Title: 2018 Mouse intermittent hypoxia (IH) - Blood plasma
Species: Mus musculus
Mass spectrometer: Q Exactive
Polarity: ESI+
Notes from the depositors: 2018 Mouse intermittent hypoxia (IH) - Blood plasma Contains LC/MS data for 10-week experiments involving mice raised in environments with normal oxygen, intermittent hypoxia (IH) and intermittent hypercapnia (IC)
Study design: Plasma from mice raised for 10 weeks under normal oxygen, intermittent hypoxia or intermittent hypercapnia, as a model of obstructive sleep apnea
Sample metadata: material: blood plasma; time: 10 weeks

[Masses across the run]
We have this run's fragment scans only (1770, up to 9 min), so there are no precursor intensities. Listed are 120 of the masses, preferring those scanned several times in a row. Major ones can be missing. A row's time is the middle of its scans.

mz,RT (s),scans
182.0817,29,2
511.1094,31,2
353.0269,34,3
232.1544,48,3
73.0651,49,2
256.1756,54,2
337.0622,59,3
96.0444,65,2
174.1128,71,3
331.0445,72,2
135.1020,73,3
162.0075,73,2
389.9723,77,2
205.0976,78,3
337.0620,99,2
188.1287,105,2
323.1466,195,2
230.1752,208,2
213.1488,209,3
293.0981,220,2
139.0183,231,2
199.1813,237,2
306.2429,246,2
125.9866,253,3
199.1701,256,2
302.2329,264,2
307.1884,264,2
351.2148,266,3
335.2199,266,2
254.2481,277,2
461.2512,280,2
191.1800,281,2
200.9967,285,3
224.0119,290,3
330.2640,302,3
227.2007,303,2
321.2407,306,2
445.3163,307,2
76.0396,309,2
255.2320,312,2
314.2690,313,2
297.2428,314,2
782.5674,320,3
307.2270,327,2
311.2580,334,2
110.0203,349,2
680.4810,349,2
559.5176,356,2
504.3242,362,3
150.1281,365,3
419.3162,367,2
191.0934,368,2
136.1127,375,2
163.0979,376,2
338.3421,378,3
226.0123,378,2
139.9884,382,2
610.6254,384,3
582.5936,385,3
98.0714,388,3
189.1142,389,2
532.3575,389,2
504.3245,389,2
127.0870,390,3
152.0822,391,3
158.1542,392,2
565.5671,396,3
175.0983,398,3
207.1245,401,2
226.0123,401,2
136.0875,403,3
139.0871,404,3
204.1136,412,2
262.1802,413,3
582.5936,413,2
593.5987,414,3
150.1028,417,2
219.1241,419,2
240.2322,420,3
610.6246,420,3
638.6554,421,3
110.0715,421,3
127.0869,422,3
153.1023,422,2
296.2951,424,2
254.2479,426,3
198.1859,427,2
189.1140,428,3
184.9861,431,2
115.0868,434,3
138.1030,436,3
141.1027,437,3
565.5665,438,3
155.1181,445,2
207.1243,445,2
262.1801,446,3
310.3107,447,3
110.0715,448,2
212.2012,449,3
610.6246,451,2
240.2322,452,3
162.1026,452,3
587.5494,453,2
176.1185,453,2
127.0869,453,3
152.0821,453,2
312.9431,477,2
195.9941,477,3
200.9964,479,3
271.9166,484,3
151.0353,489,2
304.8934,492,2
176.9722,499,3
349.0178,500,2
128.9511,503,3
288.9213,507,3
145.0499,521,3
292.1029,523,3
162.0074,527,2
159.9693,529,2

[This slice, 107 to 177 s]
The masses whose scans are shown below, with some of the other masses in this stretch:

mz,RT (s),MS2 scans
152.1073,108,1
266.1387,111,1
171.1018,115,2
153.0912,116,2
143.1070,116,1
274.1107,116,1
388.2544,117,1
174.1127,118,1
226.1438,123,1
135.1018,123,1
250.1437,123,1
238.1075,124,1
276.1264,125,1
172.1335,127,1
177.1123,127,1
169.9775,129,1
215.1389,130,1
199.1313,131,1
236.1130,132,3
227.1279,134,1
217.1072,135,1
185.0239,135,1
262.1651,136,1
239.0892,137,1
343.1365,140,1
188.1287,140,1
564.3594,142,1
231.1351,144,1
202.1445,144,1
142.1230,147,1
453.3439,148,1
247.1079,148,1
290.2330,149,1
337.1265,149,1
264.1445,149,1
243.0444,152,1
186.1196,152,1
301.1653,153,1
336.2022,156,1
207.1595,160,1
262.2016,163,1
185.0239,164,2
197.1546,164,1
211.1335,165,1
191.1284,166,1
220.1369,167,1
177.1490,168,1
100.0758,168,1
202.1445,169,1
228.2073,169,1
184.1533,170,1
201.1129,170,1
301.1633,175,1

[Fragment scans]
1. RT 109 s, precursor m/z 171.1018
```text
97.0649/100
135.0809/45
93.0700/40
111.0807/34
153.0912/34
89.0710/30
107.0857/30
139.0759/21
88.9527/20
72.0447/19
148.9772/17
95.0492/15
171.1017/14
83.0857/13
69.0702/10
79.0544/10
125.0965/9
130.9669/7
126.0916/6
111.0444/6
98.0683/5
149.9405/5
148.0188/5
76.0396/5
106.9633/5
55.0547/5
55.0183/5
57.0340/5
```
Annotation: Ion formula C9H15O3+; adduct and structure open. Estimated probability 1.00.
Assigned peaks: 171.1017: C9H15O3+ precursor; 153.0912: C9H13O2+ (loss of H2O); 139.0759: C8H11O2+ (loss of CH4O); 135.0809: C9H11O+ (loss of 2 H2O); 125.0965: C8H13O+ (loss of CH2O2); 111.0807: C7H11O+ (loss of C2H4O2); 111.0444: C6H7O2+ (loss of C3H8O); 107.0857: C8H11+ (loss of CH2O2 + H2O); 97.0649: C6H9O+ (loss of C3H6O2); 95.0492: C6H7O+ (loss of C3H8O2); 93.0700: C7H9+ (loss of C2H6O3); 83.0857: C6H11+ (loss of C3H4O3); 79.0544: C6H7+ (loss of C3H8O3); 69.0702: C5H9+; 57.0340: C3H5O+; 55.0547: C4H7+; 55.0183: C3H3O+

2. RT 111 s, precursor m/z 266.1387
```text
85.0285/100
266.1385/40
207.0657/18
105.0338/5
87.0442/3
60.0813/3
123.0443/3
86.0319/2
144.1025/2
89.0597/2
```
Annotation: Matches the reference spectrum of Benzoyl-carnitine. Formula C14H20NO4, ion [M]+, structure C[N+](C)(C)CC(CC(=O)O)OC(=O)c1ccccc1. Belongs to Benzenoids / Benzene and substituted derivatives.
Assigned peaks: 266.1385: C14H20NO4+ precursor; 207.0657: C11H11O4+ (loss of C3H9N); 144.1025: C7H14NO2+; 123.0443: C7H7O2+; 105.0338: C7H5O+ benzoyl; 85.0285: C4H5O2+ acylcarnitine marker; 60.0813: C3H10N+ protonated trimethylamine

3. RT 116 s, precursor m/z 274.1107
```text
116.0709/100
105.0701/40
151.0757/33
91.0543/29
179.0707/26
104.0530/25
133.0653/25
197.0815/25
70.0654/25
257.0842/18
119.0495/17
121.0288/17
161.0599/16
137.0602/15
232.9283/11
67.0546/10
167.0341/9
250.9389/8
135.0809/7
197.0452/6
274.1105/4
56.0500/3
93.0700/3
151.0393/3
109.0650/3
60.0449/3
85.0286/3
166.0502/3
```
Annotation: Best ion formula, uncertain: C12H20NO4S+. Estimated probability 0.73.
Assigned peaks: 274.1105: C12H20NO4S+ precursor; 257.0842: C12H17O4S+ (loss of NH3); 197.0815: C10H13O4+ (loss of C2H7NS); 179.0707: C10H11O3+; 167.0341: C8H7O4+; 161.0599: C10H9O2+; 151.0757: C9H11O2+; 137.0602: C8H9O2+; 135.0809: C9H11O+; 133.0653: C9H9O+; 121.0288: C7H5O2+; 119.0495: C8H7O+; 116.0709: C5H10NO2+; 105.0701: C8H9+; 104.0530: C4H10NS+; 91.0543: C7H7+; 70.0654: C4H8N+; 67.0546: C5H7+

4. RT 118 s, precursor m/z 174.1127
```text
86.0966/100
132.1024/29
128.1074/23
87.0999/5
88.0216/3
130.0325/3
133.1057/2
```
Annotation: C8H15NO3, seen as [M+H]+. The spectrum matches N-acetyl-l-leucine, CC(=O)NC(CC(C)C)C(=O)O (MSI level 2). Alternative with the same formula: N-Acetyl-D-allo-isoleucine (CCC(C)C(N=C(C)O)C(=O)O).
Assigned peaks: 132.1024: C6H14NO2+ (loss of C2H2O); 128.1074: C7H14NO+ (loss of CH2O2); 86.0966: C5H12N+ (loss of C3H4O3)

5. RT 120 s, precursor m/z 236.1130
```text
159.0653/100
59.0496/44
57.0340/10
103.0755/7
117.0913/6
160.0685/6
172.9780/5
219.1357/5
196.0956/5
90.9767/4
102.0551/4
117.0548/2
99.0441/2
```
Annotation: C9H18NO6+; most likely C9H14O6 as [M+NH4]+. No structure assigned. Estimated probability 0.97.
Chance of each structure for C9H14O6 [M+NH4]+: 1,1-diacetyloxypropan-2-yl acetate, CC(=O)OC(C)C(OC(C)=O)OC(C)=O: 0.24; triacetin, CC(=O)OCC(COC(C)=O)OC(C)=O: 0.21; 3,3-diacetyloxypropyl acetate, CC(=O)OCCC(OC(C)=O)OC(C)=O: 0.05; none of these: 0.50
Assigned peaks: 159.0653: C7H11O4+ (loss of C2H7NO2); 117.0913: C6H13O2+; 103.0755: C5H11O2+; 59.0496: C3H7O+; 57.0340: C3H5O+

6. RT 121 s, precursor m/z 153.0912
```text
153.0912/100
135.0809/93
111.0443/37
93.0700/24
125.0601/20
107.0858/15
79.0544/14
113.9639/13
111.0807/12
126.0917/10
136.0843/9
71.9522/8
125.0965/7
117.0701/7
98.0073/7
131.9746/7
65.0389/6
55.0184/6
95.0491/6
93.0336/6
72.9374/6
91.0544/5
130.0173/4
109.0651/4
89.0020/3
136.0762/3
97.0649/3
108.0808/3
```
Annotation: Ion formula C9H13O2+; adduct and structure open. Estimated probability 0.99.
Assigned peaks: 153.0912: C9H13O2+ precursor; 135.0809: C9H11O+ (loss of H2O); 125.0965: C8H13O+ (loss of CO); 125.0601: C7H9O2+ (loss of C2H4); 117.0701: C9H9+ (loss of 2 H2O); 111.0807: C7H11O+ (loss of C2H2O); 111.0443: C6H7O2+ (loss of C3H6); 109.0651: C7H9O+ (loss of C2H4O); 107.0858: C8H11+ (loss of CH2O2); 95.0491: C6H7O+ (loss of C3H6O); 93.0700: C7H9+ (loss of C2H4O2); 93.0336: C6H5O+ (loss of C3H8O); 91.0544: C7H7+ (loss of C2H6O2); 79.0544: C6H7+ (loss of C3H6O2); 65.0389: C5H5+ (loss of C4H8O2); 55.0184: C3H3O+ (loss of C6H10O)

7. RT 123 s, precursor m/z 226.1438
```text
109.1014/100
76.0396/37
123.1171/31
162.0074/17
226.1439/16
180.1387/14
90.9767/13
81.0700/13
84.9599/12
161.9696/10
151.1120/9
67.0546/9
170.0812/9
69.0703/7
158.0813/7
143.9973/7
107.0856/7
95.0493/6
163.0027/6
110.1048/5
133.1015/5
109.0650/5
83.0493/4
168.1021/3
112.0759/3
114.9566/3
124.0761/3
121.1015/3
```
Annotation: C12H20NO3+; most likely C12H19NO3 as [M+H]+. No structure assigned. Estimated probability 0.73.
Assigned peaks: 226.1439: C12H20NO3+ precursor; 180.1387: C11H18NO+ (loss of CH2O2); 170.0812: C8H12NO3+ (loss of C4H8); 158.0813: C7H12NO3+ (loss of C5H8); 151.1120: C10H15O+ (loss of C2H5NO2); 133.1015: C10H13+ (loss of C2H7NO3); 123.1171: C9H15+; 109.1014: C8H13+; 109.0650: C7H9O+; 107.0856: C8H11+; 95.0493: C6H7O+; 81.0700: C6H9+; 76.0396: C2H6NO2+; 69.0703: C5H9+; 67.0546: C5H7+

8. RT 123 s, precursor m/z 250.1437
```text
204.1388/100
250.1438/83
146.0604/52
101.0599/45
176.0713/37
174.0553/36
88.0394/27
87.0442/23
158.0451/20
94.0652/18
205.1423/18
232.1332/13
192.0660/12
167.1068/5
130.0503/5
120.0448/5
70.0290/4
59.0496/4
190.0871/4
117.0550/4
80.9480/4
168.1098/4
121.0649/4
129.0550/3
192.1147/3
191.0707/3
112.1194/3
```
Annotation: Ion formula C14H20NO3+; adduct and structure open. Estimated probability 1.00.
Assigned peaks: 250.1438: C14H20NO3+ precursor; 232.1332: C14H18NO2+ (loss of H2O); 204.1388: C13H18NO+ (loss of CH2O2); 192.0660: C10H10NO3+ (loss of C4H10); 176.0713: C10H10NO2+ (loss of C4H10O); 167.1068: C10H15O2+ (loss of C4H5NO); 146.0604: C9H8NO+; 130.0503: C5H8NO3+; 120.0448: C7H6NO+; 101.0599: C5H9O2+; 94.0652: C6H8N+; 88.0394: C3H6NO2+; 87.0442: C4H7O2+; 70.0290: C3H4NO+; 59.0496: C3H7O+

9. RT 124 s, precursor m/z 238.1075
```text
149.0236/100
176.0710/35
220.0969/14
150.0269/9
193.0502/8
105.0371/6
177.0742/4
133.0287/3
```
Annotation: C12H16NO4+; most likely C12H15NO4 as [M+H]+. No structure assigned. Estimated probability 0.98. Class: Benzene and substituted derivatives.
Chance of each structure for C12H15NO4 [M+H]+: CN(C)C(=O)c1ccccc1C(=O)OCCO (in silico): 0.20; none of these: 0.80
Assigned peaks: 220.0969: C12H14NO3+ (loss of H2O); 193.0502: C10H9O4+ (loss of C2H7N); 176.0710: C10H10NO2+ (loss of C2H6O2); 149.0236: C8H5O3+ (loss of C4H11NO)

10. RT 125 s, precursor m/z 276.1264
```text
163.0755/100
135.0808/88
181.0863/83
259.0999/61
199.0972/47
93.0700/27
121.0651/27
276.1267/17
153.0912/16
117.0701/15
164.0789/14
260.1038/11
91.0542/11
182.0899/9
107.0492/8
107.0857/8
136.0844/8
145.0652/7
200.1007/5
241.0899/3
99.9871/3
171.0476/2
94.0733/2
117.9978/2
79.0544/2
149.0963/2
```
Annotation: C12H22NO4S+; most likely C12H18O4S as [M+NH4]+. No structure assigned. Estimated probability 0.93.
Assigned peaks: 276.1267: C12H22NO4S+ precursor; 259.0999: C12H19O4S+ (loss of NH3); 199.0972: C10H15O4+ (loss of C2H7NS); 181.0863: C10H13O3+; 163.0755: C10H11O2+; 153.0912: C9H13O2+; 145.0652: C10H9O+; 135.0808: C9H11O+; 121.0651: C8H9O+; 117.0701: C9H9+; 107.0857: C8H11+; 107.0492: C7H7O+; 93.0700: C7H9+; 91.0542: C7H7+

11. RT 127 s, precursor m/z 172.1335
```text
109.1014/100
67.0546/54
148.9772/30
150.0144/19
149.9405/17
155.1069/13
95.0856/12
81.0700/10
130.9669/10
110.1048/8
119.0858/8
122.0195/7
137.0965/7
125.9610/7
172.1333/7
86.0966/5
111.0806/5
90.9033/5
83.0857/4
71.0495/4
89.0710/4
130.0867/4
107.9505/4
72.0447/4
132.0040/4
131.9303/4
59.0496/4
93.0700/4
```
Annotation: C9H18NO2+; most likely C9H14O2 as [M+NH4]+. No structure assigned. Estimated probability 0.93.
Assigned peaks: 172.1333: C9H18NO2+ precursor; 155.1069: C9H15O2+ (loss of NH3); 137.0965: C9H13O+ (loss of H2O + NH3); 119.0858: C9H11+ (loss of 2 H2O + NH3); 111.0806: C7H11O+ (loss of C2H7NO); 109.1014: C8H13+ (loss of CH5NO2); 95.0856: C7H11+ (loss of C2H7NO2); 83.0857: C6H11+ (loss of C3H7NO2); 81.0700: C6H9+ (loss of C3H9NO2); 71.0495: C4H7O+; 67.0546: C5H7+

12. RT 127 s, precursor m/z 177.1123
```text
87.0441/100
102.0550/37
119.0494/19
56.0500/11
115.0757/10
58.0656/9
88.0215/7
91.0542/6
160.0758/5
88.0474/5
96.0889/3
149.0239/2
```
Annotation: C8H17O4+; most likely C8H16O4 as [M+H]+. No structure assigned. Estimated probability 0.92.
Chance of each structure for C8H16O4 [M+H]+: 2-(2-ethoxyethoxy)ethyl acetate, CCOCCOCCOC(C)=O: 0.14; none of these: 0.86
Assigned peaks: 115.0757: C6H11O2+ (loss of C2H6O2); 91.0542: C7H7+; 87.0441: C4H7O2+ (loss of C4H10O2)

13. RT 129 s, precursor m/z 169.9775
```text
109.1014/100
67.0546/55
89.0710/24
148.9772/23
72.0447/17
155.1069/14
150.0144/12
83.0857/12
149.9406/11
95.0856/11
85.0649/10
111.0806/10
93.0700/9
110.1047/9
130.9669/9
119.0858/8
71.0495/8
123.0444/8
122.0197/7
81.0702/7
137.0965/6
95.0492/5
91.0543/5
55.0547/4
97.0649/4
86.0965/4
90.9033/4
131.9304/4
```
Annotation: Not annotated.

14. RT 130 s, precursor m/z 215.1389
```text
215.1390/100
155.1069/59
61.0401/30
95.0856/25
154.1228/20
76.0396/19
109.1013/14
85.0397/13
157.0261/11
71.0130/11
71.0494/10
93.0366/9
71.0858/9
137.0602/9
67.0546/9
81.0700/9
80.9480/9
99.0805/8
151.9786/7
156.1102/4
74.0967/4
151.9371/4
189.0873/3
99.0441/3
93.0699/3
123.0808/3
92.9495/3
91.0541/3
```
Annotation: Tentatively Dethiobiotin, CC1NC(=O)NC1CCCCCC(=O)O (C10H18N2O3, [M+H]+). Estimated probability 0.54.
Chance of each structure for C10H18N2O3 [M+H]+: Dethiobiotin, CC1NC(=O)NC1CCCCCC(=O)O: 0.54; none of these: 0.46
Assigned peaks: 215.1390: C10H19N2O3+ precursor; 155.1069: C9H15O2+ (loss of CH4N2O); 154.1228: C9H16NO+ (loss of CH3NO2); 137.0602: C8H9O2+; 123.0808: C8H11O+ (loss of C2H8N2O2); 109.1013: C8H13+; 99.0805: C6H11O+; 99.0441: C5H7O2+; 95.0856: C7H11+; 93.0699: C7H9+; 91.0541: C7H7+; 85.0397: C3H5N2O+; 81.0700: C6H9+; 76.0396: C2H6NO2+; 74.0967: C4H12N+; 71.0858: C5H11+; 71.0494: C4H7O+; 71.0130: C3H3O2+; 67.0546: C5H7+

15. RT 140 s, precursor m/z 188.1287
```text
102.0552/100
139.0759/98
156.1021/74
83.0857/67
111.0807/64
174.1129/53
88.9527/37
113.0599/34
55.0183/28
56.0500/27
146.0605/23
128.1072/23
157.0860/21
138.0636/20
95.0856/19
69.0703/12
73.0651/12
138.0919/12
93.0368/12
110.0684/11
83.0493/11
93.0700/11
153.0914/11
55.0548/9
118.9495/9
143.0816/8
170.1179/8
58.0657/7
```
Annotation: Best ion formula, uncertain: C9H18NO3+. Estimated probability 0.78.
Chance of each structure for C9H17NO3 [M+H]+: methyl 8-amino-8-oxooctanoate, COC(=O)CCCCCCC(N)=O: 0.13; none of these: 0.87
Assigned peaks: 174.1129: C8H16NO3+ (loss of CH2); 170.1179: C9H16NO2+ (loss of H2O); 157.0860: C8H13O3+ (loss of CH5N); 156.1021: C8H14NO2+ (loss of CH4O); 153.0914: C9H13O2+ (loss of H2O + NH3); 139.0759: C8H11O2+; 138.0919: C8H12NO+; 128.1072: C7H14NO+ (loss of C2H4O2); 113.0599: C6H9O2+ (loss of C3H9NO); 111.0807: C7H11O+ (loss of C2H7NO2); 102.0552: C4H8NO2+ (loss of C5H10O); 95.0856: C7H11+ (loss of C2H7NO3); 93.0700: C7H9+; 83.0857: C6H11+; 83.0493: C5H7O+; 73.0651: C4H9O+; 69.0703: C5H9+; 58.0657: C3H8N+; 56.0500: C3H6N+; 55.0548: C4H7+; 55.0183: C3H3O+

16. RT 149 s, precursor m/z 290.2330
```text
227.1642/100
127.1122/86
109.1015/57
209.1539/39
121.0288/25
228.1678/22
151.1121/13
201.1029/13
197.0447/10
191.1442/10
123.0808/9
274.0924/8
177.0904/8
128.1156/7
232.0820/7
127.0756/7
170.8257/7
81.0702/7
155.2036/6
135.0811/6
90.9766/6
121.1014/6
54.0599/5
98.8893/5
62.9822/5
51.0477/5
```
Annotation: Best ion formula, uncertain: C15H32NO4+. Estimated probability 0.85.
Assigned peaks: 227.1642: C13H23O3+; 209.1539: C13H21O2+; 191.1442: C13H19O+; 151.1121: C10H15O+; 135.0811: C9H11O+; 127.1122: C8H15O+; 127.0756: C7H11O2+; 123.0808: C8H11O+; 121.1014: C9H13+; 109.1015: C8H13+; 81.0702: C6H9+

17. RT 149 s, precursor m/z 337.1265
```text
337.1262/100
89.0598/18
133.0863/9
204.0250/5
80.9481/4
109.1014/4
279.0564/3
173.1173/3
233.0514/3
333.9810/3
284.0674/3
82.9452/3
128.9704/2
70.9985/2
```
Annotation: Best ion formula, uncertain: C15H22NaO7+. Estimated probability 0.60.
Assigned peaks: 337.1262: C15H22NaO7+ precursor; 173.1173: C9H17O3+; 133.0863: C6H13O3+; 109.1014: C8H13+; 89.0598: C4H9O2+

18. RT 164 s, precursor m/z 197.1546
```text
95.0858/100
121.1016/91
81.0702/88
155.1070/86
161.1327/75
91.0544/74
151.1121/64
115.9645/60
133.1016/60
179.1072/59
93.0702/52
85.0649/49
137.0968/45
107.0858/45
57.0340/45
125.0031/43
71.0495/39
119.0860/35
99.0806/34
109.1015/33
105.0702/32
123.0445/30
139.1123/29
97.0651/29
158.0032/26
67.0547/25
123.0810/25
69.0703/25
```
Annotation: Best ion formula, uncertain: C12H21O2+. Estimated probability 0.86.
Assigned peaks: 161.1327: C12H17+ (loss of 2 H2O); 155.1070: C9H15O2+ (loss of C3H6); 151.1121: C10H15O+ (loss of C2H6O); 139.1123: C9H15O+ (loss of C3H6O); 137.0968: C9H13O+ (loss of C3H8O); 133.1016: C10H13+; 123.0810: C8H11O+ (loss of C4H10O); 121.1016: C9H13+ (loss of C3H8O2); 119.0860: C9H11+; 109.1015: C8H13+ (loss of C4H8O2); 107.0858: C8H11+ (loss of C4H10O2); 105.0702: C8H9+; 99.0806: C6H11O+ (loss of C6H10O); 97.0651: C6H9O+; 95.0858: C7H11+; 93.0702: C7H9+; 91.0544: C7H7+; 85.0649: C5H9O+; 81.0702: C6H9+; 71.0495: C4H7O+; 69.0703: C5H9+; 67.0547: C5H7+; 57.0340: C3H5O+

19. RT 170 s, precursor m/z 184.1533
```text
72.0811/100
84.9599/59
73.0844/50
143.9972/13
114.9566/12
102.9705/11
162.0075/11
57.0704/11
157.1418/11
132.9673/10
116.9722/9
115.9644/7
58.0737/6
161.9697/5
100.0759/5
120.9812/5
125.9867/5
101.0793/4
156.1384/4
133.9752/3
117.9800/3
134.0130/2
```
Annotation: Best ion formula, uncertain: C10H19N2O+. The selected precursor is its M+1 isotope peak.

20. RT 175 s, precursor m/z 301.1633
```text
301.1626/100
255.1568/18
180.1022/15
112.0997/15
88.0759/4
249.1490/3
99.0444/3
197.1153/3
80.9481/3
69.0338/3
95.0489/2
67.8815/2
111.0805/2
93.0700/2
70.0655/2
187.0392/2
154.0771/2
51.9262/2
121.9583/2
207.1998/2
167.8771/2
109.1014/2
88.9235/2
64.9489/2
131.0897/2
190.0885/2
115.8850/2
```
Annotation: Fragments with one fitting formula: 111.0805 C7H11O+, 109.1014 C8H13+, 99.0444 C5H7O2+, 93.0700 C7H9+, 88.0759 C4H10NO+, 70.0655 C4H8N+, 69.0338 C4H5O+.

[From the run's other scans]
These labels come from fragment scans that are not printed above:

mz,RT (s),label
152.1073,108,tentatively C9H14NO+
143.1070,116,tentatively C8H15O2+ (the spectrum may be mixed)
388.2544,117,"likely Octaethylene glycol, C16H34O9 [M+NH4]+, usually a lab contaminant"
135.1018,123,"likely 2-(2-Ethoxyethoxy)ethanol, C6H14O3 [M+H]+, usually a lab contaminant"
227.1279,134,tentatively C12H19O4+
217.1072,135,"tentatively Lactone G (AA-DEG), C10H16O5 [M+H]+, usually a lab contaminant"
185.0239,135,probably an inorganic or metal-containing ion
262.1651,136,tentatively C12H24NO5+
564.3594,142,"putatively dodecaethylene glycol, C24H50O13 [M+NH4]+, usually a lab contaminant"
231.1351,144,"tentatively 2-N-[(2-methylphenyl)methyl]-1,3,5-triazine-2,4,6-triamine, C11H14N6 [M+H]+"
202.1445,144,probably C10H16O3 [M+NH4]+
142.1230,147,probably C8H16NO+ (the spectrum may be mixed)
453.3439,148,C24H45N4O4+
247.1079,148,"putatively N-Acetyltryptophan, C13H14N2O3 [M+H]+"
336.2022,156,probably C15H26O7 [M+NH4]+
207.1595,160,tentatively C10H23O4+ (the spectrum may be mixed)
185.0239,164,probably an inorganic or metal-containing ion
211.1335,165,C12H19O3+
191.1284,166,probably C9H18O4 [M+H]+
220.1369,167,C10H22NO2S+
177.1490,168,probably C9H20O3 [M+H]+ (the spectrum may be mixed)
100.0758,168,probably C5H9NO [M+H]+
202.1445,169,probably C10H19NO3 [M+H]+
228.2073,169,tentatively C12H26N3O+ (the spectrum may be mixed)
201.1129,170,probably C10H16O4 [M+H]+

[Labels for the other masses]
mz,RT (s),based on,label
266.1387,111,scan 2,"putatively Benzoyl-carnitine, C14H20NO4 [M]+"
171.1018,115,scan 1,C9H15O3+
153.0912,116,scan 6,C9H13O2+
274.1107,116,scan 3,tentatively C12H20NO4S+
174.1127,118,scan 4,"putatively N-acetyl-l-leucine or an isomer, C8H15NO3 [M+H]+"
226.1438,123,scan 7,probably C12H19NO3 [M+H]+
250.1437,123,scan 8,C14H20NO3+
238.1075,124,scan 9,probably C12H15NO4 [M+H]+
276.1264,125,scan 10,probably C12H18O4S [M+NH4]+
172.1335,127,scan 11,probably C9H14O2 [M+NH4]+
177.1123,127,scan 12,probably C8H16O4 [M+H]+
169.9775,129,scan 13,unassigned
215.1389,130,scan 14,"tentatively Dethiobiotin, C10H18N2O3 [M+H]+"
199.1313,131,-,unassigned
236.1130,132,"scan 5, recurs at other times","probably C9H14O6 [M+NH4]+ (perhaps background, or a peak's tail)"
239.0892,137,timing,"probably [M+Na]+ of the molecule that gives 217.1072 (tentatively Lactone G (AA-DEG)), usually a lab contaminant"
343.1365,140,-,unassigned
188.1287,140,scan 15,tentatively C9H18NO3+
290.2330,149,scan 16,tentatively C15H32NO4+
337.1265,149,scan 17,tentatively C15H22NaO7+
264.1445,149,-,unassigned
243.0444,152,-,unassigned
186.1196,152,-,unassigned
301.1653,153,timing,probably [M+H-H2O]+ of the molecule that gives 336.2022 (C15H26O7)
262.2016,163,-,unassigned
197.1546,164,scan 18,tentatively C12H21O2+
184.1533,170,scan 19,perhaps an isotope peak of C10H19N2O+
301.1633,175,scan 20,unassigned

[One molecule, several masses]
- At 135 s, 2 masses probably come from one molecule, tentatively Lactone G (AA-DEG) (C10H16O5), usually a lab contaminant: 217.1072 [M+H]+ and 239.0892 [M+Na]+.
- At 156 s, 2 masses probably come from one molecule, C15H26O7: 336.2022 [M+NH4]+ and 301.1653 [M+H-H2O]+.